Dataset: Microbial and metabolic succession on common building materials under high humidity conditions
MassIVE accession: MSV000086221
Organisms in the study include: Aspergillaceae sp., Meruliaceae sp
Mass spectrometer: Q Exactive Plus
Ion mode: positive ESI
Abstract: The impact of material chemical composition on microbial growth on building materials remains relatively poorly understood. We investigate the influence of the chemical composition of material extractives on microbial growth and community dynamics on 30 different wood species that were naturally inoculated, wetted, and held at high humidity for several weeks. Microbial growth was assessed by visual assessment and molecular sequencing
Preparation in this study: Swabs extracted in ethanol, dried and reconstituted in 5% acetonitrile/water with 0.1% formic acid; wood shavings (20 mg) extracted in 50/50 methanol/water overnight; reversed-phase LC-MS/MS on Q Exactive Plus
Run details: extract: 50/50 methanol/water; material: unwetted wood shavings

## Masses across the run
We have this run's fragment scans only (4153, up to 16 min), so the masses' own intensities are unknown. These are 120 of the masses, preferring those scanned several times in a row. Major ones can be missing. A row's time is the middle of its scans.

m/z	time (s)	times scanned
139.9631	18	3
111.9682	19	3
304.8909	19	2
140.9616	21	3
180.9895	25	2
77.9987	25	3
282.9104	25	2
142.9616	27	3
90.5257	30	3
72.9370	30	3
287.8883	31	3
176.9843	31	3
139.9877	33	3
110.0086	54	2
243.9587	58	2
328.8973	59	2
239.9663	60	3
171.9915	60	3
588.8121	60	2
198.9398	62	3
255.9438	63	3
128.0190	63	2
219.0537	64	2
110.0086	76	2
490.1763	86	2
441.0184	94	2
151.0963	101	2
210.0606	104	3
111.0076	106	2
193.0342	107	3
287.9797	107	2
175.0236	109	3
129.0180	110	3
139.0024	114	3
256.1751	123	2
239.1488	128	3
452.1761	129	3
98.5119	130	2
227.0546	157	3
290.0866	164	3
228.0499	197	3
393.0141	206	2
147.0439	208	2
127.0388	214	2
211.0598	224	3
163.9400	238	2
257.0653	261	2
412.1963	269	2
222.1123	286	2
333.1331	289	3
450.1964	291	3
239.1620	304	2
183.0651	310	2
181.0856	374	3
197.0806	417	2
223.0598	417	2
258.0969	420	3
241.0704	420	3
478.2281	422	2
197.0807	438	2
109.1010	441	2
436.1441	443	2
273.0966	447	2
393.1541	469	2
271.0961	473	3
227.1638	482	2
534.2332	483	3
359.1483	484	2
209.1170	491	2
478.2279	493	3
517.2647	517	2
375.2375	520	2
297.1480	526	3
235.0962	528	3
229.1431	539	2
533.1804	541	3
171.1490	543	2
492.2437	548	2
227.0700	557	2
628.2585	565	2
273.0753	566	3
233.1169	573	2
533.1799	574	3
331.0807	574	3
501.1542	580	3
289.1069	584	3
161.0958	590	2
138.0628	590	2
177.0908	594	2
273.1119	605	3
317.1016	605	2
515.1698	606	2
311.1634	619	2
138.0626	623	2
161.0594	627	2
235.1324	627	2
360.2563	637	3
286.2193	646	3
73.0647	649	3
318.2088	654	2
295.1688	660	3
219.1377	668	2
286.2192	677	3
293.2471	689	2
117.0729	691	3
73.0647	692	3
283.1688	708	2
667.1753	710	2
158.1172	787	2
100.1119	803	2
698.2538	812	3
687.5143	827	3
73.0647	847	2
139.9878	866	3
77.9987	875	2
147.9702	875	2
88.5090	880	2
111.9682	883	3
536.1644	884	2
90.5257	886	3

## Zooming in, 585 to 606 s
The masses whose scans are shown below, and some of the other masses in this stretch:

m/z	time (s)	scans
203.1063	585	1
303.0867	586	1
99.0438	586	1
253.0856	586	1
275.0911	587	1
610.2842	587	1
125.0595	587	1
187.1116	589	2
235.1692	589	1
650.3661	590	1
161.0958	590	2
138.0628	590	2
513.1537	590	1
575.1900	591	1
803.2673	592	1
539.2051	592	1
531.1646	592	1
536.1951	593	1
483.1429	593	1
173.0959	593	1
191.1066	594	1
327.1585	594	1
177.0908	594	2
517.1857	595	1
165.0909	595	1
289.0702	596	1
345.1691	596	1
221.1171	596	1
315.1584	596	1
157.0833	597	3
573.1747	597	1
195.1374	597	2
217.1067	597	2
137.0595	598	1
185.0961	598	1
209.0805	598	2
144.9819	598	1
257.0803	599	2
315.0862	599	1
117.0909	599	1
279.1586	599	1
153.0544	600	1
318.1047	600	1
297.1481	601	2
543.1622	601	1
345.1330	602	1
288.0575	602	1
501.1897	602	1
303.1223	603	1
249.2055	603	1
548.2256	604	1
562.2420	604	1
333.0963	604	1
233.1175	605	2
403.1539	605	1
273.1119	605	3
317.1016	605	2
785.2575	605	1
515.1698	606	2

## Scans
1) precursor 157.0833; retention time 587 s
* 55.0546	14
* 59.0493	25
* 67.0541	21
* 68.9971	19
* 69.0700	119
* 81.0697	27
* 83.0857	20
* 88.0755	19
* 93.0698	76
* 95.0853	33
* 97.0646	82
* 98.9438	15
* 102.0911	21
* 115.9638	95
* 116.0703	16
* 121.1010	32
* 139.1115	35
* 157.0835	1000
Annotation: Best ion formula, uncertain: C6H14NaO3+. This spectrum alone may not be enough to confirm it.

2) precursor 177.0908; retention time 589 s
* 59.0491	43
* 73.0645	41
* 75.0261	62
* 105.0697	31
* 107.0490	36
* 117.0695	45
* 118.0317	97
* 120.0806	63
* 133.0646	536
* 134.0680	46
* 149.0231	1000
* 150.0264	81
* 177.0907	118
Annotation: Best ion formula, uncertain: C11H13O2+. May be an in-source fragment. Much of the strong signal is not assigned to this ion.

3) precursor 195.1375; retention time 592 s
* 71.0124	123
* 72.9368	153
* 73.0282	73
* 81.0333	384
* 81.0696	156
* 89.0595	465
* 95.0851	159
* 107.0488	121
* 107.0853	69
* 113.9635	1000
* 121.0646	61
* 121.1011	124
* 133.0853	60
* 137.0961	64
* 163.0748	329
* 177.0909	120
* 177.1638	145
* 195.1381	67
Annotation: Ion C12H19O2+, likely [M+H]+ of C12H18O2; structure open. Much of the strong signal is not assigned to this ion.

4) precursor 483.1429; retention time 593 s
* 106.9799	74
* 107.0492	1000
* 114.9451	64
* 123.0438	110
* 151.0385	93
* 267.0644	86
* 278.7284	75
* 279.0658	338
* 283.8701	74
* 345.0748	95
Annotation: The ion is C29H23O7+. Another ion of the same compound would help confirm this. (p = 0.94).
Assigned peaks:
  345.0748 C21H13O5+ (C8H10O2 lost)
  279.0658 C17H11O4+
  267.0644 C16H11O4+
  151.0385 C8H7O3+
  123.0438 C7H7O2+
  107.0492 C7H7O+

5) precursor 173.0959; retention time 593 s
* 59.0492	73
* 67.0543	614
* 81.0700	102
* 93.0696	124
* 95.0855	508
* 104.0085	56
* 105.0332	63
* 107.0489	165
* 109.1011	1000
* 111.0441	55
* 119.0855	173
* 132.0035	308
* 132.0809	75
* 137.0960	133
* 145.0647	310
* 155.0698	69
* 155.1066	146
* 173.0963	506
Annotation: The ion is C12H13O+.

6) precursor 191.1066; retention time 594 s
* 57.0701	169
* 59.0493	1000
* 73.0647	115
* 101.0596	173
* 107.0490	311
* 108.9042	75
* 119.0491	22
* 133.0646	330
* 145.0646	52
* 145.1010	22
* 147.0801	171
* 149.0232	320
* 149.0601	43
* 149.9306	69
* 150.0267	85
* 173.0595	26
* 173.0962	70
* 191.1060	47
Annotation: The ion is C12H15O2+. (p = 0.99).
Assigned peaks:
  191.1060 C12H15O2+ (precursor)
  173.0962 C12H13O+ (H2O lost)
  149.0601 C9H9O2+ (C3H6 lost)
  147.0801 C10H11O+ (C2H4O lost)
  145.0646 C10H9O+ (C2H6O lost)
  133.0646 C9H9O+ (C3H6O lost)
  107.0490 C7H7O+ (C5H8O lost)
  101.0596 C5H9O2+ (C7H6 lost)
  73.0647 C4H9O+ (C8H6O lost)
  59.0493 C3H7O+ (C9H8O lost)
  57.0701 C4H9+ (C8H6O2 lost)

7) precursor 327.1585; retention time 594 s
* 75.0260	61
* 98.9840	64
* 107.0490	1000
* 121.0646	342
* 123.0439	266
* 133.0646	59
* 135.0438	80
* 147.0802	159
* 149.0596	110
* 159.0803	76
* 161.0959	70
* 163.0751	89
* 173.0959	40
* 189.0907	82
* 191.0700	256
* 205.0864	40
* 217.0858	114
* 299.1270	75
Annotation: Ion C20H23O4+, likely [M+H]+ of C20H22O4; structure open. (p = 0.83).
Assigned peaks:
  299.1270 C18H19O4+ (C2H4 lost)
  217.0858 C13H13O3+ (C7H10O lost)
  191.0700 C11H11O3+ (C9H12O lost)
  189.0907 C12H13O2+ (C8H10O2 lost)
  173.0959 C12H13O+ (C8H10O3 lost)
  163.0751 C10H11O2+ (C10H12O2 lost)
  161.0959 C11H13O+ (C9H10O3 lost)
  159.0803 C11H11O+ (C9H12O3 lost)
  149.0596 C9H9O2+ (C11H14O2 lost)
  147.0802 C10H11O+ (C10H12O3 lost)
  135.0438 C8H7O2+ (C12H16O2 lost)
  133.0646 C9H9O+ (C11H14O3 lost)
  123.0439 C7H7O2+
  121.0646 C8H9O+
  107.0490 C7H7O+

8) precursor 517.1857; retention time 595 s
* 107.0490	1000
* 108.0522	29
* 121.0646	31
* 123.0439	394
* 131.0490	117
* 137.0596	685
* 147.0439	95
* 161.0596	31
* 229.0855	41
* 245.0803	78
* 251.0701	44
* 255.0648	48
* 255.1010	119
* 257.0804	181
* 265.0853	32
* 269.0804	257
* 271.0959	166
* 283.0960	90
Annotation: Best ion formula, uncertain: C30H29O8+. (p = 0.65).
Assigned peaks:
  283.0960 C17H15O4+
  271.0959 C16H15O4+
  269.0804 C16H13O4+
  257.0804 C15H13O4+
  255.1010 C16H15O3+
  255.0648 C15H11O4+
  251.0701 C16H11O3+
  245.0803 C14H13O4+
  229.0855 C14H13O3+
  147.0439 C9H7O2+
  137.0596 C8H9O2+
  131.0490 C9H7O+
  123.0439 C7H7O2+
  107.0490 C7H7O+

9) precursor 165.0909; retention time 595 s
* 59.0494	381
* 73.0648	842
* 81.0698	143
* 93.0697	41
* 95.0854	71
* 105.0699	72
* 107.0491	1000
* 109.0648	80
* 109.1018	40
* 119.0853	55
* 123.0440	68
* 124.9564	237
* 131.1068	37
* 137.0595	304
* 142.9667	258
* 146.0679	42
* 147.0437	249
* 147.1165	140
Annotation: Ion C10H13O2+, likely [M+H]+ of C10H12O2; structure open. (p = 0.88).
Chance of each structure for C10H12O2 [M+H]+:
  4-(4-Hydroxyphenyl)butan-2-one, CC(=O)CCc1ccc(O)cc1 43%
  4-Methyl-2-phenyl-1,3-dioxolane, CC1COC(c2ccccc2)O1 4%
  none of these 53%
Assigned peaks:
  137.0595 C8H9O2+ (C2H4 lost)
  123.0440 C7H7O2+ (C3H6 lost)
  119.0853 C9H11+ (CH2O2 lost)
  109.1018 C8H13+ (C2O2 lost)
  109.0648 C7H9O+ (C3H4O lost)
  107.0491 C7H7O+ (C3H6O lost)
  105.0699 C8H9+ (C2H4O2 lost)
  95.0854 C7H11+ (C3H2O2 lost)
  93.0697 C7H9+ (C3H4O2 lost)
  81.0698 C6H9+ (C4H4O2 lost)
  73.0648 C4H9O+ (C6H4O lost)
  59.0494 C3H7O+ (C7H6O lost)

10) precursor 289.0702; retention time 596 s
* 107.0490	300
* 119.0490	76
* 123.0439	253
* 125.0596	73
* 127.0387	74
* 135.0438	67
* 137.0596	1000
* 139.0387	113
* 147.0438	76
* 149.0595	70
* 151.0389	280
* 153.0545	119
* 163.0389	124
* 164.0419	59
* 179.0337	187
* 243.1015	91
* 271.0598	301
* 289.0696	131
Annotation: Ion C15H13O6+, likely [M+H]+ of C15H12O6; structure open. (p = 0.98).
Chance of each structure for C15H12O6 [M+H]+:
  Dalbergioidin, O=C1c2c(O)cc(O)cc2OCC1c1ccc(O)cc1O 6%
  O=C1c2cc(O)cc(O)c2OCC1c1ccc(O)c(O)c1 5%
  3',4',5,7-Tetrahydroxyisoflavanone, O=C1c2c(O)cc(O)cc2OCC1c1ccc(O)c(O)c1 4%
  CC1(c2ccc(O)c(O)c2)Oc2cc(O)cc(O)c2C1=O 3%
  none of these 82%
Assigned peaks:
  289.0696 C15H13O6+ (precursor)
  271.0598 C15H11O5+ (H2O lost)
  179.0337 C9H7O4+ (C6H6O2 lost)
  163.0389 C9H7O3+ (C6H6O3 lost)
  153.0545 C8H9O3+ (C7H4O3 lost)
  151.0389 C8H7O3+ (C7H6O3 lost)
  149.0595 C9H9O2+ (C6H4O4 lost)
  147.0438 C9H7O2+ (C6H6O4 lost)
  139.0387 C7H7O3+ (C8H6O3 lost)
  137.0596 C8H9O2+ (C7H4O4 lost)
  135.0438 C8H7O2+ (C7H6O4 lost)
  127.0387 C6H7O3+ (C9H6O3 lost)
  125.0596 C7H9O2+ (C8H4O4 lost)
  123.0439 C7H7O2+ (C8H6O4 lost)
  119.0490 C8H7O+ (C7H6O5 lost)
  107.0490 C7H7O+ (C8H6O5 lost)

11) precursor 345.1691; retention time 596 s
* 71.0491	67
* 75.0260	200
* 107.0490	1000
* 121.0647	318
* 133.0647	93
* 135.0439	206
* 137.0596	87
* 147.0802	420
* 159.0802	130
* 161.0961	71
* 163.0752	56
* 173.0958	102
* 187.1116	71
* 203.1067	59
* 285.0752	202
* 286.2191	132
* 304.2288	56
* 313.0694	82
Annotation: Ion C20H25O5+, likely [M+H]+ of C20H24O5; structure open. (p = 0.84).
Assigned peaks:
  203.1067 C13H15O2+ (C7H10O3 lost)
  187.1116 C13H15O+ (C7H10O4 lost)
  173.0958 C12H13O+ (C8H12O4 lost)
  163.0752 C10H11O2+ (C10H14O3 lost)
  161.0961 C11H13O+ (C9H12O4 lost)
  159.0802 C11H11O+ (C9H14O4 lost)
  147.0802 C10H11O+ (C10H14O4 lost)
  137.0596 C8H9O2+
  135.0439 C8H7O2+
  133.0647 C9H9O+
  121.0647 C8H9O+
  107.0490 C7H7O+
  71.0491 C4H7O+

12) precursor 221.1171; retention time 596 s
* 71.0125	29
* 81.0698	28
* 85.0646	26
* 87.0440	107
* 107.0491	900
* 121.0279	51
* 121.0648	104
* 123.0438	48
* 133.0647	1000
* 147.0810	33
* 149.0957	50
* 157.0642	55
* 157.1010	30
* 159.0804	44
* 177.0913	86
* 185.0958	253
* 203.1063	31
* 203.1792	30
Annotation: The ion is C13H17O3+. (p = 0.99).
Assigned peaks:
  185.0958 C13H13O+ (2 H2O lost)
  177.0913 C11H13O2+ (C2H4O lost)
  159.0804 C11H11O+ (C2H6O2 lost)
  157.0642 C11H9O+
  149.0957 C10H13O+ (C3H4O2 lost)
  133.0647 C9H9O+ (C4H8O2 lost)
  123.0438 C7H7O2+ (C6H10O lost)
  121.0648 C8H9O+ (C5H8O2 lost)
  121.0279 C7H5O2+ (C6H12O lost)
  107.0491 C7H7O+ (C6H10O2 lost)
  87.0440 C4H7O2+ (C9H10O lost)

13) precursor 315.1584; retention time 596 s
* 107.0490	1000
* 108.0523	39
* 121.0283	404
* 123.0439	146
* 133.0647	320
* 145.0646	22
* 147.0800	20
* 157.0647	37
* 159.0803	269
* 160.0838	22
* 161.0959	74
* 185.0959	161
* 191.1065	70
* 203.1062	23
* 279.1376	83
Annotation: The ion is C19H23O4+. (p = 1.00).
Assigned peaks:
  279.1376 C19H19O2+ (2 H2O lost)
  191.1065 C12H15O2+ (C7H8O2 lost)
  185.0959 C13H13O+ (C6H10O3 lost)
  161.0959 C11H13O+ (C8H10O3 lost)
  159.0803 C11H11O+ (C8H12O3 lost)
  133.0647 C9H9O+ (C10H14O3 lost)
  123.0439 C7H7O2+ (C12H16O2 lost)
  121.0283 C7H5O2+ (C12H18O2 lost)
  107.0490 C7H7O+

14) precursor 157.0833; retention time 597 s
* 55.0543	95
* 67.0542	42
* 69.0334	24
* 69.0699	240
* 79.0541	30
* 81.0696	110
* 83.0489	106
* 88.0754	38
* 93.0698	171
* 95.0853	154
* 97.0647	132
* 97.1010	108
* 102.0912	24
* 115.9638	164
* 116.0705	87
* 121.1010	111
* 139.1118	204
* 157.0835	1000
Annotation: Best ion formula, uncertain: C6H14NaO3+. This spectrum alone may not be enough to confirm it.

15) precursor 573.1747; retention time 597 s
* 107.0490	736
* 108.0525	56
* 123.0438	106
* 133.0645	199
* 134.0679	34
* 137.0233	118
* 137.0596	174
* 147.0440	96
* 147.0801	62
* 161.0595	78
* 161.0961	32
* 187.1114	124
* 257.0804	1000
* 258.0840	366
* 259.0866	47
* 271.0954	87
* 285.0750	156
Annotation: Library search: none. Tentative formulas, best first: C20H33N2O17+, score 0.20. Fragments with one fitting formula: 107.0490 C7H7O+.

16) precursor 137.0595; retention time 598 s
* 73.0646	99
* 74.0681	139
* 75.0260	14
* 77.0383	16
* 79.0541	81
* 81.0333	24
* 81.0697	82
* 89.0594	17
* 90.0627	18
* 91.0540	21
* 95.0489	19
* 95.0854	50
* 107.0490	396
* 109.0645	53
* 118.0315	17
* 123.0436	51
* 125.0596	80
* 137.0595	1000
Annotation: The ion is C8H9O2+. (p = 1.00).
Assigned peaks:
  137.0595 C8H9O2+ (precursor)
  123.0436 C7H7O2+ (CH2 lost)
  109.0645 C7H9O+ (CO lost)
  107.0490 C7H7O+ (CH2O lost)
  95.0489 C6H7O+ (C2H2O lost)
  91.0540 C7H7+ (CH2O2 lost)
  81.0697 C6H9+ (C2O2 lost)
  81.0333 C5H5O+ (C3H4O lost)
  79.0541 C6H7+ (C2H2O2 lost)
  77.0383 C6H5+ (C2H4O2 lost)

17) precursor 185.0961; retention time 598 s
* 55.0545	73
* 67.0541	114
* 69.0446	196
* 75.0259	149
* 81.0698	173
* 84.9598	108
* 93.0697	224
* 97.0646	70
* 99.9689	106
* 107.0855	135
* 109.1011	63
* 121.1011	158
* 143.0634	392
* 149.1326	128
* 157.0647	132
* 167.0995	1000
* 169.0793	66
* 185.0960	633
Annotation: Best ion formula, uncertain: C13H13O+. May be an in-source fragment. Much of the strong signal is not assigned to this ion.

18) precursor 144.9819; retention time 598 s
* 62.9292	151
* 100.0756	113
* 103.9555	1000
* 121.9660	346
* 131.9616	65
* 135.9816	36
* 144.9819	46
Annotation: Likely inorganic or metal-containing ion. (p = 0.80)

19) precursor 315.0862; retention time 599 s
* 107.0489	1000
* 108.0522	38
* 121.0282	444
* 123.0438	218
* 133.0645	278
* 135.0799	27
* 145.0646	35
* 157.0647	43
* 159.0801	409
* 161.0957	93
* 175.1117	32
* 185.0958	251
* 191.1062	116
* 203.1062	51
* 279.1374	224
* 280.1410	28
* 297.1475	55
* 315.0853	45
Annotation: Ion C17H15O6+, likely [M+H]+ of C17H14O6; structure open. (p = 0.84).
Assigned peaks:
  315.0853 C17H15O6+ (precursor)
  185.0958 C13H13O+ (C4H2O5 lost)
  159.0801 C11H11O+ (C6H4O5 lost)
  157.0647 C11H9O+ (C6H6O5 lost)
  133.0645 C9H9O+ (C8H6O5 lost)
  123.0438 C7H7O2+ (C10H8O4 lost)
  121.0282 C7H5O2+ (C10H10O4 lost)
  107.0489 C7H7O+

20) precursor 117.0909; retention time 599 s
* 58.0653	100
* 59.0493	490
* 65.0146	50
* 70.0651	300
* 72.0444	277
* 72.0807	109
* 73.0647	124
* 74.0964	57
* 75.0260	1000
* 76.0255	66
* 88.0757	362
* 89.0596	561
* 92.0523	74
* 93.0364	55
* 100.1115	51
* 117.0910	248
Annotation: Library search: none. No confident formula. Neutral losses: C2H4 to 89.0596. Fragments with one fitting formula: 89.0596 C4H9O2+, 88.0757 C4H10NO+, 73.0647 C4H9O+, 72.0807 C4H10N+, 72.0444 C3H6NO+, 70.0651 C4H8N+, 59.0493 C3H7O+, 58.0653 C3H8N+. Possible markers: 89.0596 (polyethylene glycol unit), 70.0651 (proline immonium).

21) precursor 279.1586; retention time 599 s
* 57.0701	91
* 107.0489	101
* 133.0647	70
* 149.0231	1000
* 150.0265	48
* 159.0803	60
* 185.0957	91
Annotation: Ion C16H23O4+, likely [M+H]+ of C16H22O4; structure open. (p = 0.97).
Assigned peaks:
  185.0957 C13H13O+
  159.0803 C11H11O+ (C5H12O3 lost)
  149.0231 C8H5O3+ (C8H18O lost)
  133.0647 C9H9O+ (C7H14O3 lost)
  107.0489 C7H7O+ (C9H16O3 lost)
  57.0701 C4H9+

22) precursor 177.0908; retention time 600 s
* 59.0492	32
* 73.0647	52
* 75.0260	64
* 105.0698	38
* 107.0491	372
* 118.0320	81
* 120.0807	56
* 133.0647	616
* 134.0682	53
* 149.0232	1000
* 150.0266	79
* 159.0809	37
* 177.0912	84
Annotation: Best ion formula, uncertain: C11H13O2+.

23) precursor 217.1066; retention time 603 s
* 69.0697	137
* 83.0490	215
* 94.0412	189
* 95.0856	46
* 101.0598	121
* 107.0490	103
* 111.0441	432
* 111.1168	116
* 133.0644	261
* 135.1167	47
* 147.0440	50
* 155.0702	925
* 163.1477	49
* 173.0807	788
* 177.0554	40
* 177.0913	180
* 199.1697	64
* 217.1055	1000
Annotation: [M+H]+ of C10H16O5; a weak lead is Lactone G (AA-DEG), O=C1CCCCC(=O)OCCOCCO1 or something close to it. (p = 0.64).
Chance of each structure:
  Lactone G (AA-DEG), O=C1CCCCC(=O)OCCOCCO1 as [M+H]+ 45%
  bis(2-hydroxyethyl) hexanedioate, O=C(CCCCC(=O)OCCO)OCCO as [M+H-H2O]+ 7%
  6-[2-(2-hydroxyethoxy)ethoxy]-6-oxohexanoic acid, O=C(O)CCCCC(=O)OCCOCCO as [M+H-H2O]+ 6%
  none of these 42%
Assigned peaks:
  217.1055 C10H17O5+ (precursor)
  173.0807 C8H13O4+ (C2H4O lost)
  155.0702 C8H11O3+ (C2H6O2 lost)
  147.0440 C9H7O2+
  133.0644 C9H9O+
  111.1168 C8H15+ (C2H2O5 lost)
  111.0441 C6H7O2+ (C4H10O3 lost)
  107.0490 C7H7O+
  101.0598 C5H9O2+ (C5H8O3 lost)
  95.0856 C7H11+ (C3H6O5 lost)
  94.0412 C6H6O+•
  83.0490 C5H7O+ (C5H10O4 lost)
  69.0697 C5H9+ (C5H8O5 lost)

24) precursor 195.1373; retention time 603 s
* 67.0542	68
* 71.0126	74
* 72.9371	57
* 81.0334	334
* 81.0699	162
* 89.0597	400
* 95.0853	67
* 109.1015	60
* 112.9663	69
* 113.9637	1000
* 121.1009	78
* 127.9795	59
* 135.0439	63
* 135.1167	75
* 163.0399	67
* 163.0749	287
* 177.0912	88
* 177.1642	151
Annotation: Ion C12H19O2+, likely [M+H]+ of C12H18O2; structure open. Much of the strong signal is not assigned to this ion.

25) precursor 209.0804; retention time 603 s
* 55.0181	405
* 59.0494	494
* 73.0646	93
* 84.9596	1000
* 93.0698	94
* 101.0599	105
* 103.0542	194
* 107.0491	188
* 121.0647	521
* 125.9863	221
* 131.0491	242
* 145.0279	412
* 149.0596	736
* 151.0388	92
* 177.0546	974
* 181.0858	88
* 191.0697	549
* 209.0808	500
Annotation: The ion is C11H13O4+. (p = 1.00).
Chance of each structure for C11H12O4 [M+H]+:
  Sinapaldehyde, COc1cc(C=CC=O)cc(OC)c1O 19%
  Methyl ferulate, COC(=O)C=Cc1ccc(O)c(OC)c1 6%
  none of these 75%
Assigned peaks:
  209.0808 C11H13O4+ (precursor)
  191.0697 C11H11O3+ (H2O lost)
  181.0858 C10H13O3+ (CO lost)
  177.0546 C10H9O3+ (CH4O lost)
  151.0388 C8H7O3+ (C3H6O lost)
  149.0596 C9H9O2+ (C2H4O2 lost)
  145.0279 C9H5O2+
  131.0491 C9H7O+ (C2H6O3 lost)
  121.0647 C8H9O+ (C3H4O3 lost)
  107.0491 C7H7O+ (C4H6O3 lost)
  103.0542 C8H7+ (C3H6O4 lost)
  101.0599 C5H9O2+ (C6H4O2 lost)
  93.0698 C7H9+ (C4H4O4 lost)
  73.0646 C4H9O+ (C7H4O3 lost)
  59.0494 C3H7O+ (C8H6O3 lost)
  55.0181 C3H3O+ (C8H10O3 lost)

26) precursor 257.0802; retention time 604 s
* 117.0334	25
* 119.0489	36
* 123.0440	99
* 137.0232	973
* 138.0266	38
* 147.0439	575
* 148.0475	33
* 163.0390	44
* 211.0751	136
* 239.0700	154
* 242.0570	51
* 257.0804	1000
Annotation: [M+H]+ of isoliquiritigenin (C15H12O4); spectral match. c1(C(=O)C=Cc2ccc(O)cc2)ccc(O)cc1O The isomer Liquiritigenin (O=C1CC(c2ccc(O)cc2)Oc2cc(O)ccc21) fits about as well.
Assigned peaks:
  257.0804 C15H13O4+ (precursor)
  239.0700 C15H11O3+ (H2O lost)
  211.0751 C14H11O2+ (CH2O2 lost)
  163.0390 C9H7O3+ (C6H6O lost)
  147.0439 C9H7O2+ (C6H6O2 lost)
  137.0232 C7H5O3+ (C8H8O lost)
  123.0440 C7H7O2+ (C8H6O2 lost)
  119.0489 C8H7O+ (C7H6O3 lost)
  117.0334 C8H5O+ (C7H8O3 lost)

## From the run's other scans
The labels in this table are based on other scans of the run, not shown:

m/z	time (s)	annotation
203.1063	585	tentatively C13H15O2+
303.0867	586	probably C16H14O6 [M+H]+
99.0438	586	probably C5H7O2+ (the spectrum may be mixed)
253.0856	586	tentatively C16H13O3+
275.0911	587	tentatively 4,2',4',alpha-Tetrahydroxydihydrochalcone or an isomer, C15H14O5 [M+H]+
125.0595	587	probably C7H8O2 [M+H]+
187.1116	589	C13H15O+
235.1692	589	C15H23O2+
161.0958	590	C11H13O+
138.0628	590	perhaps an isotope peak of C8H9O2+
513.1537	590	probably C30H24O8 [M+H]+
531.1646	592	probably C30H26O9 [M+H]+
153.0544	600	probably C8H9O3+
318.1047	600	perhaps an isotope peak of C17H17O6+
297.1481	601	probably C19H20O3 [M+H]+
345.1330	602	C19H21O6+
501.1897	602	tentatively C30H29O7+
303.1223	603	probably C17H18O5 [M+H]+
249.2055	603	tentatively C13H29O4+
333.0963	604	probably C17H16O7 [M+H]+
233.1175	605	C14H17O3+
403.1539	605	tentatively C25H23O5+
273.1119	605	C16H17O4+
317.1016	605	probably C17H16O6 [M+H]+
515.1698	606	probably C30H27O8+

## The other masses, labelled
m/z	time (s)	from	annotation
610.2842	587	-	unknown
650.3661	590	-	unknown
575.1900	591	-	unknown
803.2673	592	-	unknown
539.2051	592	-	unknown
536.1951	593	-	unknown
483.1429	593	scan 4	probably C29H23O7+
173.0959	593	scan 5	probably C12H13O+
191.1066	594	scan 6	C12H15O2+
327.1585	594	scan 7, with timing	probably [M+H-H2O]+ of the molecule that gives 345.1691 (C20H24O5)
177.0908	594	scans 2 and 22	tentatively C11H13O2+ (the spectrum may be mixed)
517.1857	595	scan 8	tentatively C30H29O8+
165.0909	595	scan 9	probably C10H12O2 [M+H]+
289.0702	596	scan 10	probably C15H12O6 [M+H]+
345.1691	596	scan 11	probably C20H24O5 [M+H]+
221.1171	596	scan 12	C13H17O3+
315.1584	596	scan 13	C19H23O4+
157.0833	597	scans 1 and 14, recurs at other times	tentatively C6H14NaO3+ (perhaps background, or a peak's tail)
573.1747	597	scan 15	unknown
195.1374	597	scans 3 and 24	probably C12H18O2 [M+H]+ (the spectrum may be mixed)
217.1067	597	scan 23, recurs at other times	tentatively Lactone G (AA-DEG) or an isomer, C10H16O5 [M+H]+, usually a lab contaminant (perhaps background, or a peak's tail)
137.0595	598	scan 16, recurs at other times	C8H9O2+ (perhaps background, or a peak's tail)
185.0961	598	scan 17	tentatively C13H13O+ (the spectrum may be mixed)
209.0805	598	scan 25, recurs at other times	C11H13O4+ (perhaps background, or a peak's tail)
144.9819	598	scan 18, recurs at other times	probably an inorganic or metal-containing ion (perhaps background, or a peak's tail)
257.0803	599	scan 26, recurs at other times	putatively isoliquiritigenin or an isomer, C15H12O4 [M+H]+ (perhaps background, or a peak's tail)
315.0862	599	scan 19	probably C17H14O6 [M+H]+
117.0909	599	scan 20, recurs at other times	unknown (perhaps background, or a peak's tail)
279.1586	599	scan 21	probably C16H22O4 [M+H]+
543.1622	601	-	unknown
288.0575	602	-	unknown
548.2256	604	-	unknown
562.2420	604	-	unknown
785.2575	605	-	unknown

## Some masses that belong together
- At 596 s, 2 masses probably come from one molecule, C20H24O5: 345.1691 [M+H]+ and 327.1585 [M+H-H2O]+.